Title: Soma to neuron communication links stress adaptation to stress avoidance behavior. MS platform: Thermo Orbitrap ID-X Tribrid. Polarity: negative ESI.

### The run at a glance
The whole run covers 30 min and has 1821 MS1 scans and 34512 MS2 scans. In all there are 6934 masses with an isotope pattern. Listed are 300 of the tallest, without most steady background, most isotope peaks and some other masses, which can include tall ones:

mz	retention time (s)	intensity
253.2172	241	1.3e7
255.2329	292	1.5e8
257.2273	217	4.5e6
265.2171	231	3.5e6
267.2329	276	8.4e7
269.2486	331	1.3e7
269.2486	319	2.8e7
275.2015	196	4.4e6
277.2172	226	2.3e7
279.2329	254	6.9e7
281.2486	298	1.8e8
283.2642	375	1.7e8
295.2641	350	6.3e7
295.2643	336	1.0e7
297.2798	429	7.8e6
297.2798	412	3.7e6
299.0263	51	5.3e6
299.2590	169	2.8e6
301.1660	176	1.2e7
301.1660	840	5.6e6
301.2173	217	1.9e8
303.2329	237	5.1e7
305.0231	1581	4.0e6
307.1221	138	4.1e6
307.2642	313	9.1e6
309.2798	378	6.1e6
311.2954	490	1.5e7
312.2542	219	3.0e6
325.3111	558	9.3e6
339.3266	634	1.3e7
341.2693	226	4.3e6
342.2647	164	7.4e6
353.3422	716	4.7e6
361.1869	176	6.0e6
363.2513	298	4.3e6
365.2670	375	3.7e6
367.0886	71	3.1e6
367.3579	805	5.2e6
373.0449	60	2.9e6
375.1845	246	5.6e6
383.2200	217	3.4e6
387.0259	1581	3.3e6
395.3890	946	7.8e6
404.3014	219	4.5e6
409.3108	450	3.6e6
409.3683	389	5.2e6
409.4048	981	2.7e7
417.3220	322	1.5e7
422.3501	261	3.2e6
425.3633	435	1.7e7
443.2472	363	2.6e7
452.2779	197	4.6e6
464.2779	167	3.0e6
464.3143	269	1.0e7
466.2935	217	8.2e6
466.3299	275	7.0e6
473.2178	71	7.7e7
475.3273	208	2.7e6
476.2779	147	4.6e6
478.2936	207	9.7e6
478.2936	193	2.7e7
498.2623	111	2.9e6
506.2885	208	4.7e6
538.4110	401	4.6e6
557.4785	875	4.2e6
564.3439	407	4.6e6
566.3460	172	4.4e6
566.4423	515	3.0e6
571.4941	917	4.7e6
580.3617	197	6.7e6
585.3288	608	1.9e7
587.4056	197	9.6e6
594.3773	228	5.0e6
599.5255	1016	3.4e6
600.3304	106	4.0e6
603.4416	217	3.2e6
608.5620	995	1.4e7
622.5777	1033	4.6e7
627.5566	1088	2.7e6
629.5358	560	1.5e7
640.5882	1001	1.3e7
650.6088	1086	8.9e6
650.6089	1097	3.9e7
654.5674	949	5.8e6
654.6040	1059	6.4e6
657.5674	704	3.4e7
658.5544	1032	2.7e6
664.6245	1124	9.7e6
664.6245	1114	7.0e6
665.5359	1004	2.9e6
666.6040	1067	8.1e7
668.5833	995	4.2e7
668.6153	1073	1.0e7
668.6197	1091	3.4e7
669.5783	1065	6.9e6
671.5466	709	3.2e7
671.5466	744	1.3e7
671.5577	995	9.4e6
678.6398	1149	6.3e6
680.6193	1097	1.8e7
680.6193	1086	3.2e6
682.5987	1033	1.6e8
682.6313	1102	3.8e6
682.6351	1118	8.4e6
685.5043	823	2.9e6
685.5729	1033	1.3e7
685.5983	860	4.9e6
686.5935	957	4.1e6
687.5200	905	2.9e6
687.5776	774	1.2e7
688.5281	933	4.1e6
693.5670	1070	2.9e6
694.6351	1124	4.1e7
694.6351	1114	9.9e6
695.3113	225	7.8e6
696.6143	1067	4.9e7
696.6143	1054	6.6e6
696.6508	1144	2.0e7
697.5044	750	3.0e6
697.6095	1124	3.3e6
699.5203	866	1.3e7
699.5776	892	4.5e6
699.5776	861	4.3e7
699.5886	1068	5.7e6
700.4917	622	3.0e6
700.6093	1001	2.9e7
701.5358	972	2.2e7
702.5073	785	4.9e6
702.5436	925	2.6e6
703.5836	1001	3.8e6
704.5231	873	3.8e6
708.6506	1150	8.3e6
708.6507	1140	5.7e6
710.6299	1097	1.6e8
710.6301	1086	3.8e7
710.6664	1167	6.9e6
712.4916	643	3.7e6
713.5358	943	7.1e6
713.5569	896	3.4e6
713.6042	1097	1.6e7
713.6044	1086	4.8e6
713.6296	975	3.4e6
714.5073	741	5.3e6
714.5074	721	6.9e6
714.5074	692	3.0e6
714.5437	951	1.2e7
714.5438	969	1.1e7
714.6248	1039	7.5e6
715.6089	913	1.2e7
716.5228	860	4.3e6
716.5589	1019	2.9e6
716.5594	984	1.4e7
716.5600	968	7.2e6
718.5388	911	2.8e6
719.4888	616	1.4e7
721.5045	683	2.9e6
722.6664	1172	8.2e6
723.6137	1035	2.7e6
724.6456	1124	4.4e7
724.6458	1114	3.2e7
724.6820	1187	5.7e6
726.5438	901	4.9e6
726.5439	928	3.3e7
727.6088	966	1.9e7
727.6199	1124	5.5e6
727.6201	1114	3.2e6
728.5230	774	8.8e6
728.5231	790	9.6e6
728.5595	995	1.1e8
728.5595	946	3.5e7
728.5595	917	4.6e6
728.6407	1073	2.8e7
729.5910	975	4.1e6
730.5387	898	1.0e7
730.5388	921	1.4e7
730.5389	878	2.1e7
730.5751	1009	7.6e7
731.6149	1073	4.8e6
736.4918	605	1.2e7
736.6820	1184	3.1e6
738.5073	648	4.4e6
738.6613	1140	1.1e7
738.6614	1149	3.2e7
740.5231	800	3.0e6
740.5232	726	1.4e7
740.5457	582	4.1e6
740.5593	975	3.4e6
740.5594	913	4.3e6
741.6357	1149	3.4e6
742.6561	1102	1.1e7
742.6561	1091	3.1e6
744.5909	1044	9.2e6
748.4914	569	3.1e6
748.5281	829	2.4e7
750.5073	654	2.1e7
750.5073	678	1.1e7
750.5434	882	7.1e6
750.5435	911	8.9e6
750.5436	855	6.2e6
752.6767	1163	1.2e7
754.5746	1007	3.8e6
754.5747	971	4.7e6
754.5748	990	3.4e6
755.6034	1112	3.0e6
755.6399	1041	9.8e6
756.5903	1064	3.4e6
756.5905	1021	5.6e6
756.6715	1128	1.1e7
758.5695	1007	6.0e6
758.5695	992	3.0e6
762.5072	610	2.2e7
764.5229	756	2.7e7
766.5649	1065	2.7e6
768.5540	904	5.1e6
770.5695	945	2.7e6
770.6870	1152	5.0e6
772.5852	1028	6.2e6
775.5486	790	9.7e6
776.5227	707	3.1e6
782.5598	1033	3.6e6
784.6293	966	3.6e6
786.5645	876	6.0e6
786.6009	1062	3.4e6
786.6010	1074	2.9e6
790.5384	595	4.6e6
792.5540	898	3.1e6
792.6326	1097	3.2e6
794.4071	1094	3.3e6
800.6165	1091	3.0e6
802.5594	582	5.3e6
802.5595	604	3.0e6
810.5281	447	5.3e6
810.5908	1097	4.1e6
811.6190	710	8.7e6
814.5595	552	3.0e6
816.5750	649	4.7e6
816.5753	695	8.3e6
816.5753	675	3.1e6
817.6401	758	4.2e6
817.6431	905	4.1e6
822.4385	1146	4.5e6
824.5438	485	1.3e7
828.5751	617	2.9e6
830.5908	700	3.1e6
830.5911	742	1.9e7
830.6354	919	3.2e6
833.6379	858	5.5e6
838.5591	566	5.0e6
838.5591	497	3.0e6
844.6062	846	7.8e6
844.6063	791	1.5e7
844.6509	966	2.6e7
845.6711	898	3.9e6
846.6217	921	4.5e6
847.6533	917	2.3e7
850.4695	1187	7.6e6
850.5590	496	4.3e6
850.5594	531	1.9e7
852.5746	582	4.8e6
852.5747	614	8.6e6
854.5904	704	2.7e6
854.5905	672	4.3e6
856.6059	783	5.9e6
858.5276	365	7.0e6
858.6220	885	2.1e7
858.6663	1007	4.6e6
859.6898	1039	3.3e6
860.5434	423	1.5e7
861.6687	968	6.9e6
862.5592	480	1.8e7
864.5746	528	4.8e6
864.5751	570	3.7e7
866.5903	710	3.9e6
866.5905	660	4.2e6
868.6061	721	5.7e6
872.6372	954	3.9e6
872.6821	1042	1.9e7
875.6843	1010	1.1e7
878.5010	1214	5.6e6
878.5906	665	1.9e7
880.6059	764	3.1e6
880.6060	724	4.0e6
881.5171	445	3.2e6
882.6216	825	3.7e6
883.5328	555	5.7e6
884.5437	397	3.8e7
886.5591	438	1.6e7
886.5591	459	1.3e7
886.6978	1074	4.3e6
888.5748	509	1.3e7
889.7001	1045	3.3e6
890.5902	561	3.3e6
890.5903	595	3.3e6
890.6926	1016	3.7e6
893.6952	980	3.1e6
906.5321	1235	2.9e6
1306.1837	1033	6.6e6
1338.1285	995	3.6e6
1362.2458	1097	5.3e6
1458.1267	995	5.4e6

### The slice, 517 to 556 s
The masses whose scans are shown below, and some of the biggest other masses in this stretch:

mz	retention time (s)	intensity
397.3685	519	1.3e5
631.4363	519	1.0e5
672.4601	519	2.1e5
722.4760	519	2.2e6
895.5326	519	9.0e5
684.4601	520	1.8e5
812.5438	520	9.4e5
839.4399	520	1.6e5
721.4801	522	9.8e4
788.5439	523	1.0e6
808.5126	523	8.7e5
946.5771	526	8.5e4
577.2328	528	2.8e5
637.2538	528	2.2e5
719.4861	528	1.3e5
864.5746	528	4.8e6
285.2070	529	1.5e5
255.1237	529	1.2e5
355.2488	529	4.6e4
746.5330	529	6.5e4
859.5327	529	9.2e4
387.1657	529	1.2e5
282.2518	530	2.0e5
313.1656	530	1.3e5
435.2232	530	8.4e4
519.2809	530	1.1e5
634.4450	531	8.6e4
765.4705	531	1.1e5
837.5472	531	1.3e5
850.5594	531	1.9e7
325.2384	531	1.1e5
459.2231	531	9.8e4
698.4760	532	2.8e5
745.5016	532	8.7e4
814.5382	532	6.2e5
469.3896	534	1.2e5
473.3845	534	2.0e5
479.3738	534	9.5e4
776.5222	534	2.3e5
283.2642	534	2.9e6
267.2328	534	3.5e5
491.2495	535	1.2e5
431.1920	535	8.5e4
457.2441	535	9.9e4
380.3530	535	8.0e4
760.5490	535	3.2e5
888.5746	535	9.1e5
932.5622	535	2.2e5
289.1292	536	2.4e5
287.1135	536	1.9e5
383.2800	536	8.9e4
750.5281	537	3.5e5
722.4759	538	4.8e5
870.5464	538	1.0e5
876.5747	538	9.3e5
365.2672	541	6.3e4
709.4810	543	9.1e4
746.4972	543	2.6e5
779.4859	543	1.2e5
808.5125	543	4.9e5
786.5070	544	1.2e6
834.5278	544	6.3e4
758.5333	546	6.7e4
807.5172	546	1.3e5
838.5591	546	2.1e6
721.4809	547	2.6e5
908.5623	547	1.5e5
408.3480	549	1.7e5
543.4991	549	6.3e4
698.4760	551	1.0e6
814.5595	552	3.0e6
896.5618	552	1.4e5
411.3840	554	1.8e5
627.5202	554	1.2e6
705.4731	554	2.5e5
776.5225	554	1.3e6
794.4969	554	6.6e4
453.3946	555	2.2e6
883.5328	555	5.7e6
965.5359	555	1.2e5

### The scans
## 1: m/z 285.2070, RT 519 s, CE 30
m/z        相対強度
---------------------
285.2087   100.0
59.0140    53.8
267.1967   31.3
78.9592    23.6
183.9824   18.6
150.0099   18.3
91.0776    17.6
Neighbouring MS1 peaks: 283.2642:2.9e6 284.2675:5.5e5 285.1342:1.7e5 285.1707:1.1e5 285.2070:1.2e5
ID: Ion formula probably C16H29O4-. The spectrum may be mixed.
Fragment ions:
  m/z 285.2087 precursor
  m/z 267.1967 C16H27O3- (loss of H2O)
  m/z 59.0140 C2H3O2-

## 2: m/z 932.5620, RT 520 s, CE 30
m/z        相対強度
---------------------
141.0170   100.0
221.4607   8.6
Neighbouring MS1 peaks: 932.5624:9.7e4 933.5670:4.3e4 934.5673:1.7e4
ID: Ion formula probably C49H84NNaO12P-. Another ion of the same compound would help confirm this.
Fragment ions:
  m/z 141.0170 C4H6NaO4-

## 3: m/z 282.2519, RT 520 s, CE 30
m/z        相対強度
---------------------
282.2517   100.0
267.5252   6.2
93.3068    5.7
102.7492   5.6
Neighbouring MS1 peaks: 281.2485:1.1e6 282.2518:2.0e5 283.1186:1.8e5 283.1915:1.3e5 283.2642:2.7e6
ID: Ion formula probably C18H33O2-. What was isolated is the M+1 isotope of that ion.

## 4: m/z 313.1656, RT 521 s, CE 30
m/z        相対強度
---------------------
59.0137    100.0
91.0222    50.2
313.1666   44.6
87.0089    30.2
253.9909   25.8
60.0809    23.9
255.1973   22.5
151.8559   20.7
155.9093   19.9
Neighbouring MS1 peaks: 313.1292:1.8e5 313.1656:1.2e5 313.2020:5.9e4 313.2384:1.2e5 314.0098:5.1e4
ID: Ion formula probably C16H25O6-. A better scan would help confirm this. The spectrum may be mixed.

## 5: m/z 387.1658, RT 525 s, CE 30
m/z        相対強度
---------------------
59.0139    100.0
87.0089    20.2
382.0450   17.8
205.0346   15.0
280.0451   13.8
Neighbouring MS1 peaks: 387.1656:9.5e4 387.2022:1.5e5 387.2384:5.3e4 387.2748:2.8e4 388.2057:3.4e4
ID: Ion formula probably C18H27O9-. The spectrum may be mixed.
Fragment ions:
  m/z 205.0346 C7H9O7-
  m/z 87.0089 C3H3O3-
  m/z 59.0139 C2H3O2-

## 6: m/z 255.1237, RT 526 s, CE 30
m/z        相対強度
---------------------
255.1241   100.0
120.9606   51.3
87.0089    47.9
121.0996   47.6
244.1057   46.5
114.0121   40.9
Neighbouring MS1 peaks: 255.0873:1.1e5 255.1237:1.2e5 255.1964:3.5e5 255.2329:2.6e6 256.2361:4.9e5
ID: Composition C13H19O5-; not identified further. A better scan would help confirm this. The spectrum may be mixed.

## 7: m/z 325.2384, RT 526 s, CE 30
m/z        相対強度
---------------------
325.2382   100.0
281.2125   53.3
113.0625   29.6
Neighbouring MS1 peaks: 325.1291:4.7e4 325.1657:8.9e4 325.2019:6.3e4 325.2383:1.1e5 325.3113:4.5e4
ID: Ion formula probably C19H33O4-. A better scan would help confirm this. The spectrum may be mixed.
Fragment ions:
  m/z 325.2382 precursor
  m/z 281.2125 C17H29O3- (loss of C2H4O)

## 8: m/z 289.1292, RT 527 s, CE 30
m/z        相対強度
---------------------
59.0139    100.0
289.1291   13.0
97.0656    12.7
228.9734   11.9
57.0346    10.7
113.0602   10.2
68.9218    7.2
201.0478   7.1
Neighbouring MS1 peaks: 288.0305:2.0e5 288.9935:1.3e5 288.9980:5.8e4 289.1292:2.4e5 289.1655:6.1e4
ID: Ion formula probably C13H21O7-. The spectrum may be mixed.
Fragment ions:
  m/z 289.1291 precursor
  m/z 113.0602 C6H9O2-
  m/z 97.0656 C6H9O-
  m/z 59.0139 C2H3O2-
  m/z 57.0346 C3H5O-

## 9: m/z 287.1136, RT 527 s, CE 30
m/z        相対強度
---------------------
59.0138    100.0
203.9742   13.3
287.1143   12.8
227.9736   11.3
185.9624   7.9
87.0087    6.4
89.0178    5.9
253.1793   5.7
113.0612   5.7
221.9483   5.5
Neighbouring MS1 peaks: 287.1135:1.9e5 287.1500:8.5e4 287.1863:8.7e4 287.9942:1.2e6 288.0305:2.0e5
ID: Ion formula probably C13H19O7-. The spectrum may be mixed.
Fragment ions:
  m/z 287.1143 precursor
  m/z 113.0612 C6H9O2-
  m/z 87.0087 C3H3O3-
  m/z 59.0138 C2H3O2-

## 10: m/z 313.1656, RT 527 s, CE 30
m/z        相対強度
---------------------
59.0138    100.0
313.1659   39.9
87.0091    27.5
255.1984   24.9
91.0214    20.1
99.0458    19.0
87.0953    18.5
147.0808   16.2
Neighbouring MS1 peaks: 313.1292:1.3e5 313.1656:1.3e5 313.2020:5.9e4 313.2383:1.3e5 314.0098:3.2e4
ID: Ion formula probably C16H25O6-. A better scan would help confirm this. The spectrum may be mixed.
Fragment ions:
  m/z 313.1659 precursor
  m/z 147.0808 C10H11O-
  m/z 99.0458 C5H7O2-
  m/z 87.0091 C3H3O3-
  m/z 59.0138 C2H3O2-

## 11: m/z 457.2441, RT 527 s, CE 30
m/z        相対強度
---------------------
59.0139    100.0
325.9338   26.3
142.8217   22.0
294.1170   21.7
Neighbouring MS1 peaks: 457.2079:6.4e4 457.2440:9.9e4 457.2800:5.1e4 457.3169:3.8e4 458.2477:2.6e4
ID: Ion formula probably C23H37O9-. Another ion of the same compound would help confirm this. The spectrum may be mixed.
Fragment ions:
  m/z 59.0139 C2H3O2-

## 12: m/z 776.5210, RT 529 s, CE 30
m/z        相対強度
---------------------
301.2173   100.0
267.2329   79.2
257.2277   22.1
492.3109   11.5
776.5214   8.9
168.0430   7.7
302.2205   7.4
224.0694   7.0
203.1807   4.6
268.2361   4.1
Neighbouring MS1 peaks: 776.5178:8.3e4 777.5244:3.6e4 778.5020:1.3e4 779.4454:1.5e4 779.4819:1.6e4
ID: C44H75NO8P-; most likely C44H76NO8P as [M-H]-. No structure assigned. Class: Glycerophospholipids.
Fragment ions:
  m/z 776.5214 precursor
  m/z 492.3109 C24H47NO7P-
  m/z 301.2173 C20H29O2-
  m/z 267.2329 C17H31O2-
  m/z 257.2277 C19H29-
  m/z 224.0694 C7H15NO5P-
  m/z 203.1807 C15H23-
  m/z 168.0430 C4H11NO4P-
Possible structures for C44H76NO8P [M-H]- (probability):
  CCC=CCC=CCC=CCC=CCC=CCCCC(=O)OC(COC(=O)CCCCCCCC=CCCCCCCC)COP(=O)(O)OCCN(C)C (in silico) 0.13
  CCC=CCC=CCC=CCC=CCC=CCCCC(=O)OCC(COP(=O)(O)OCCN(C)C)OC(=O)CCCCCCCC=CCCCCCCC (in silico) 0.03
  not listed 0.84

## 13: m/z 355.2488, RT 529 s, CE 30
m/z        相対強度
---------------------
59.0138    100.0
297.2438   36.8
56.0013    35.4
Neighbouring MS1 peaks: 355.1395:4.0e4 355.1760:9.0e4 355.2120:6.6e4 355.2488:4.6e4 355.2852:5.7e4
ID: Composition C20H35O5-; not identified further.
Fragment ions:
  m/z 297.2438 C18H33O3- (loss of C2H2O2)
  m/z 59.0138 C2H3O2-

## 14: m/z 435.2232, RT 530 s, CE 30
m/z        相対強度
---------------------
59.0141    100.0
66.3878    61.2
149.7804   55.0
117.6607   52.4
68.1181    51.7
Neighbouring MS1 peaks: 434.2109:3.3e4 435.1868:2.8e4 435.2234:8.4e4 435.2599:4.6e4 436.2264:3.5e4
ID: Composition C20H35O10-; not identified further. A better scan would help confirm this. Some main peaks are unassigned, so the spectrum may be mixed. The spectrum may be mixed.

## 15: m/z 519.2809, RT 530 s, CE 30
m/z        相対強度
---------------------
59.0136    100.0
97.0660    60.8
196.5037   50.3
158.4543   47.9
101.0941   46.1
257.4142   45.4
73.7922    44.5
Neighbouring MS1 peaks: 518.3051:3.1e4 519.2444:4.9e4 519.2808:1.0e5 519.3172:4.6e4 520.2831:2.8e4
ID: Ion formula probably C25H43O11-. Another ion of the same compound would help confirm this. Some main peaks are unassigned, so the spectrum may be mixed.

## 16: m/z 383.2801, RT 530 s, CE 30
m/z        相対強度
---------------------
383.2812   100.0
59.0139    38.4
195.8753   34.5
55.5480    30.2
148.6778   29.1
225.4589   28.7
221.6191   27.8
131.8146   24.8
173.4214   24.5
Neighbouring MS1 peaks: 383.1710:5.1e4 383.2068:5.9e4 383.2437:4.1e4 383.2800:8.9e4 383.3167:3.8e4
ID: Ion formula probably C22H39O5-. A better scan would help confirm this. Some main peaks are unassigned, so the spectrum may be mixed. The spectrum may be mixed.

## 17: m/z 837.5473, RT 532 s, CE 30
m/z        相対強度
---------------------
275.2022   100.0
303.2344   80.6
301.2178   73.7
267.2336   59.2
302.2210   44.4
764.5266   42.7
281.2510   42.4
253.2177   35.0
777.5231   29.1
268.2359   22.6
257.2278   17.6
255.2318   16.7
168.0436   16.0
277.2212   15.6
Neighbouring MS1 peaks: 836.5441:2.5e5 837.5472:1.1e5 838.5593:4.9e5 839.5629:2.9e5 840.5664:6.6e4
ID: Ion formula probably C46H79NO10P-. What was isolated is the M+1 isotope of that ion.

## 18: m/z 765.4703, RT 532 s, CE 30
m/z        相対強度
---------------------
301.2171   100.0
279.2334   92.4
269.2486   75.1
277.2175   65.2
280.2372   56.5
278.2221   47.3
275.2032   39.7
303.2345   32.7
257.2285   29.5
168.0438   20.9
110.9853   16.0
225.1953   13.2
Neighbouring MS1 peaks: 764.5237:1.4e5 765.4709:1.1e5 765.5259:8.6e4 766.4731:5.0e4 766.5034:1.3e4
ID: C42H70O10P-; most likely C42H71O10P as [M-H]-. No structure assigned. Class: Glycerophospholipids.
Fragment ions:
  m/z 301.2171 C20H29O2-
  m/z 279.2334 C18H31O2-
  m/z 277.2175 C18H29O2-
  m/z 269.2486 C17H33O2-
  m/z 257.2285 C19H29-
  m/z 168.0438 C8H8O4-•
  m/z 110.9853 CH4O4P-

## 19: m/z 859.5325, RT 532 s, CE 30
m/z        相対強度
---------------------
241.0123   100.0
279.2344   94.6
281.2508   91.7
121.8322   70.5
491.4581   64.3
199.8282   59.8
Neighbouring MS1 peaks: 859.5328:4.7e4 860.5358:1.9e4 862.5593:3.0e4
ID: C45H80O13P-; most likely C45H81O13P as [M-H]-. No structure assigned.

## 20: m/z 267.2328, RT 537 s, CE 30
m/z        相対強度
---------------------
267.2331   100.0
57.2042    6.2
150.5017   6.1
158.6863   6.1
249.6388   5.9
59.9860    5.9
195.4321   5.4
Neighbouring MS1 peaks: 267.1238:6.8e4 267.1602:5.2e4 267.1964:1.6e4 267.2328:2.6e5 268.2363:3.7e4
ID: Ion formula probably C17H31O2-. A better scan would help confirm this.

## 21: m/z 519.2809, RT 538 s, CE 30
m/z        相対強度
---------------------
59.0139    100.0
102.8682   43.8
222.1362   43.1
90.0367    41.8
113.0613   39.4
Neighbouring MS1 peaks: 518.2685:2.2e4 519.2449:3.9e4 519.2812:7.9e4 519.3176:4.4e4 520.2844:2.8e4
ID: Ion formula probably C25H43O11-. Another ion of the same compound would help confirm this. The spectrum may be mixed.
Fragment ions:
  m/z 113.0613 C6H9O2-
  m/z 59.0139 C2H3O2-

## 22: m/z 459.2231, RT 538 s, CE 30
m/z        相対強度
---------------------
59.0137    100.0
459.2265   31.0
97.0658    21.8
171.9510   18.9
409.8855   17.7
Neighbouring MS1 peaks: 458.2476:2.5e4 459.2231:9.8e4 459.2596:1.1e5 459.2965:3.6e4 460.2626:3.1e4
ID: Ion formula probably C22H35O10-. The spectrum may be mixed.
Fragment ions:
  m/z 459.2265 precursor
  m/z 97.0658 C6H9O-
  m/z 59.0137 C2H3O2-

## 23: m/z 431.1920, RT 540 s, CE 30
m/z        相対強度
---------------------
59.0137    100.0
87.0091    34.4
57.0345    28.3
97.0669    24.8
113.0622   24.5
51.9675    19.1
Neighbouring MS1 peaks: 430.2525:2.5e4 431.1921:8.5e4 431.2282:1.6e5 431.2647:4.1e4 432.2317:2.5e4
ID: Ion formula probably C20H31O10-. The spectrum may be mixed.
Fragment ions:
  m/z 97.0669 C6H9O-
  m/z 87.0091 C3H3O3-
  m/z 59.0137 C2H3O2-
  m/z 57.0345 C3H5O-

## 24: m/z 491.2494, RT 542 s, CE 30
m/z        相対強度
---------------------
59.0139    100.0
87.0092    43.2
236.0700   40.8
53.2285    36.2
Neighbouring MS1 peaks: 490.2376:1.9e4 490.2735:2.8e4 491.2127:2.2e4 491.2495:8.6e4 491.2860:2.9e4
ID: Ion formula probably C23H39O11-. The spectrum may be mixed.
Fragment ions:
  m/z 236.0700 C12H12O5-•
  m/z 87.0092 C3H3O3-
  m/z 59.0139 C2H3O2-

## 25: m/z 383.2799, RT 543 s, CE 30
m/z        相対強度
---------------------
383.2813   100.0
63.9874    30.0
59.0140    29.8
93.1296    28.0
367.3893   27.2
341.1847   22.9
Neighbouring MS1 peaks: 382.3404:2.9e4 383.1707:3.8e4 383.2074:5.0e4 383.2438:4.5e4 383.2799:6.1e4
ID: Composition C22H39O5-; not identified further. A better scan would help confirm this. The spectrum may be mixed.

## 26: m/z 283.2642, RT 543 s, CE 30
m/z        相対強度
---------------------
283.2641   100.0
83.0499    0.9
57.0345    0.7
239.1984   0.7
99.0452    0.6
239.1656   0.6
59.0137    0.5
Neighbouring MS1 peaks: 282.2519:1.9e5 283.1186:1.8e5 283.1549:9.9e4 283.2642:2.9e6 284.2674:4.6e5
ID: Composition C18H35O2-; not identified further. Class: Fatty Acyls. Possibly formed in the source.
Fragment ions:
  m/z 283.2641 precursor
  m/z 99.0452 C5H7O2-
  m/z 83.0499 C5H7O-
  m/z 59.0137 C2H3O2-
  m/z 57.0345 C3H5O-

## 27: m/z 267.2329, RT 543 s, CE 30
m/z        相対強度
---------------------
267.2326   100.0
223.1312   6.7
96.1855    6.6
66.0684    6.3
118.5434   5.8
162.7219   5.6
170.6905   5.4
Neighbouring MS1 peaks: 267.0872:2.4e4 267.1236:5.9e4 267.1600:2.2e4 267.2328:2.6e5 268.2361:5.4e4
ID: Ion formula probably C17H31O2-. A better scan would help confirm this.

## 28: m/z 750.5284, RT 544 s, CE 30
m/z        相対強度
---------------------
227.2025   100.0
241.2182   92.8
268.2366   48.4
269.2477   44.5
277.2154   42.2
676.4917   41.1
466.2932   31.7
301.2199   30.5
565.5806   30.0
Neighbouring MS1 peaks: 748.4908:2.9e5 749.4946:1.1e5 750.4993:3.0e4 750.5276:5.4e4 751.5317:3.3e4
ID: [M+CH3COO]- of PC 14:0_15:0, C37H74NO8P (rule-based lipid annotation).
Fragment ions:
  m/z 676.4917 C36H71NO8P- (loss of C3H6O2)
  m/z 466.2932 C22H45NO7P-
  m/z 269.2477 C17H33O2-
  m/z 241.2182 C15H29O2-
  m/z 227.2025 C14H27O2-

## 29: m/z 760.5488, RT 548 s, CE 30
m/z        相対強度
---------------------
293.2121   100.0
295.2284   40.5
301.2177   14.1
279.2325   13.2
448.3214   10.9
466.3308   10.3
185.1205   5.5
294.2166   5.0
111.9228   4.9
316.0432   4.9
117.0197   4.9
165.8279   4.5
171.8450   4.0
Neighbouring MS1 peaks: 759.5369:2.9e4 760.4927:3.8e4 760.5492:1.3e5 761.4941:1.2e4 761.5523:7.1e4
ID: Tentatively the lipid PE O-36:2;O2 (C41H80NO9P, [M-H]-).
Fragment ions:
  m/z 466.3308 C23H49NO6P-
  m/z 301.2177 C20H29O2-
  m/z 295.2284 C18H31O3-
  m/z 293.2121 C18H29O3-
  m/z 279.2325 C18H31O2-
  m/z 117.0197 C4H5O4-

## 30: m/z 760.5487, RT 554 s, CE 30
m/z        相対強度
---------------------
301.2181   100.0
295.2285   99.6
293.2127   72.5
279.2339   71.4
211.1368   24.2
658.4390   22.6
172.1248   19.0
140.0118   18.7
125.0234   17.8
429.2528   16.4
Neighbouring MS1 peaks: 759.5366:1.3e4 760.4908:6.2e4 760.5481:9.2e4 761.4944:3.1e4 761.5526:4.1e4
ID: Tentatively the lipid PE O-36:2;O2 (C41H80NO9P, [M-H]-).
Fragment ions:
  m/z 301.2181 C20H29O2-
  m/z 295.2285 C18H31O3-
  m/z 293.2127 C18H29O3-
  m/z 211.1368 C15H17N-•
  m/z 172.1248 C13H16-•
  m/z 140.0118 C2H7NO4P-
  m/z 125.0234 C6H5O3-

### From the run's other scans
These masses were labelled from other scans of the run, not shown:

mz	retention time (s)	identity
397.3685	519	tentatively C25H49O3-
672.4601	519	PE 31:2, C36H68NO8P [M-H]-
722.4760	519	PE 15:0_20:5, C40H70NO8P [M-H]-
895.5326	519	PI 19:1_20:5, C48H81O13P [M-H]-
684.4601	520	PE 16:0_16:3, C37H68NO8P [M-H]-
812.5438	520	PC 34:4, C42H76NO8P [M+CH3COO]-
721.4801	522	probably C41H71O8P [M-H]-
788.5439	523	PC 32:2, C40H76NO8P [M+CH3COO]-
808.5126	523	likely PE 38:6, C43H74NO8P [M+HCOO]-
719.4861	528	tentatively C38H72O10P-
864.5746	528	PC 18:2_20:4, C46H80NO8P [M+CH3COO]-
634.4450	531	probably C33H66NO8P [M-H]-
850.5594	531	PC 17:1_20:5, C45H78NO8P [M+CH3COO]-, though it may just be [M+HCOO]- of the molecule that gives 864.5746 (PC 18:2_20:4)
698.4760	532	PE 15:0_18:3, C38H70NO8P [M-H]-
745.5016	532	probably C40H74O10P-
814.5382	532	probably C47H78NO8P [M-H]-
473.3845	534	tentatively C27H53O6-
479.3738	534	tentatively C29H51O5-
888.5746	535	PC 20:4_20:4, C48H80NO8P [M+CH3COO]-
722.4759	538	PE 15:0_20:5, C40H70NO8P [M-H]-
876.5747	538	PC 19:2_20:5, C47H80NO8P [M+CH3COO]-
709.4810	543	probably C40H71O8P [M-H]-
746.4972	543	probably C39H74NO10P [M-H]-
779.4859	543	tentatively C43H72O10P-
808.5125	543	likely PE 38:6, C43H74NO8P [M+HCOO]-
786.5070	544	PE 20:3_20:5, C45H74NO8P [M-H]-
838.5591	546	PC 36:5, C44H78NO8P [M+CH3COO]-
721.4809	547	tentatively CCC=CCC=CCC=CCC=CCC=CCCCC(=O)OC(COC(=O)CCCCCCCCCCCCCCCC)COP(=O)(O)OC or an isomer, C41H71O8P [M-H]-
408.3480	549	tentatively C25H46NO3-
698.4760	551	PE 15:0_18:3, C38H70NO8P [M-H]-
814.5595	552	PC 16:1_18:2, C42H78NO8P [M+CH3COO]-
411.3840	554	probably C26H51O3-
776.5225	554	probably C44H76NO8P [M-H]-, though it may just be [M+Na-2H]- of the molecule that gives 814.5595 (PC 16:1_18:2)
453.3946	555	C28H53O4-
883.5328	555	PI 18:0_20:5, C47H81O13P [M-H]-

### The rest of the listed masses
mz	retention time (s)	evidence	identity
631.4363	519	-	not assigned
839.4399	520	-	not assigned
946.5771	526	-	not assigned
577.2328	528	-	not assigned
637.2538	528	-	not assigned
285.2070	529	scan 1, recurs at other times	tentatively C16H29O4- (the spectrum may be mixed) (perhaps background, or a peak's tail)
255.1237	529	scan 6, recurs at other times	probably C13H19O5- (the spectrum may be mixed) (perhaps background, or a peak's tail)
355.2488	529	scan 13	C20H35O5-
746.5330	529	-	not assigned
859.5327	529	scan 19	probably C45H81O13P [M-H]-
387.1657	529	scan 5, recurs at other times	tentatively C18H27O9- (the spectrum may be mixed) (perhaps background, or a peak's tail)
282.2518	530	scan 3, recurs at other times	perhaps an isotope peak of C18H33O2- (perhaps background, or a peak's tail)
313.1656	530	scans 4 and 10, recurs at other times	tentatively C16H25O6- (the spectrum may be mixed) (perhaps background, or a peak's tail)
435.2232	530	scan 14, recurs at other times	probably C20H35O10- (the spectrum may be mixed) (perhaps background, or a peak's tail)
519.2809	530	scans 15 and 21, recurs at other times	tentatively C25H43O11- (the spectrum may be mixed) (perhaps background, or a peak's tail)
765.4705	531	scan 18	probably C42H71O10P [M-H]-
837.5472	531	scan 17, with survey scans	probably an isotope peak of 836.5438
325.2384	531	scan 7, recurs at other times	tentatively C19H33O4- (the spectrum may be mixed) (perhaps background, or a peak's tail)
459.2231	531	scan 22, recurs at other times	tentatively C22H35O10- (the spectrum may be mixed) (perhaps background, or a peak's tail)
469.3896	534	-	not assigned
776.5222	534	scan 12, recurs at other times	probably C44H76NO8P [M-H]- (perhaps background, or a peak's tail)
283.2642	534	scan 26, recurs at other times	C18H35O2- (perhaps background, or a peak's tail)
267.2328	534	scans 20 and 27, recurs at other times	tentatively C17H31O2- (perhaps background, or a peak's tail)
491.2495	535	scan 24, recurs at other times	tentatively C23H39O11- (the spectrum may be mixed) (perhaps background, or a peak's tail)
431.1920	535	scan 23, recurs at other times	tentatively C20H31O10- (the spectrum may be mixed) (perhaps background, or a peak's tail)
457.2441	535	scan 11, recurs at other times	tentatively C23H37O9- (the spectrum may be mixed) (perhaps background, or a peak's tail)
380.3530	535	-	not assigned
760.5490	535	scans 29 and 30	tentatively PE O-36:2;O2, C41H80NO9P [M-H]-
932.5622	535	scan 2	tentatively C49H84NNaO12P-
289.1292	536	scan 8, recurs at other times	tentatively C13H21O7- (the spectrum may be mixed) (perhaps background, or a peak's tail)
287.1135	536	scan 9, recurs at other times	tentatively C13H19O7- (the spectrum may be mixed) (perhaps background, or a peak's tail)
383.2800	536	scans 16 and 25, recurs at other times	tentatively C22H39O5- (the spectrum may be mixed) (perhaps background, or a peak's tail)
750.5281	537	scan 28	PC 14:0_15:0, C37H74NO8P [M+CH3COO]-
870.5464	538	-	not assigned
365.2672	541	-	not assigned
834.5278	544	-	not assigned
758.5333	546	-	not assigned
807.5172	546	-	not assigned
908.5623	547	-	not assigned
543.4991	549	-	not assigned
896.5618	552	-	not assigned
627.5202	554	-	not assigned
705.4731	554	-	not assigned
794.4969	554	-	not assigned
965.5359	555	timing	probably [M-H+CH3COONa]- of the molecule that gives 883.5328 (PI 18:0_20:5)

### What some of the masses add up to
- At 555 s, 2 masses probably come from one molecule, PI 18:0_20:5 (C47H81O13P): 883.5328 [M-H]- and 965.5359 [M-H+CH3COONa]-.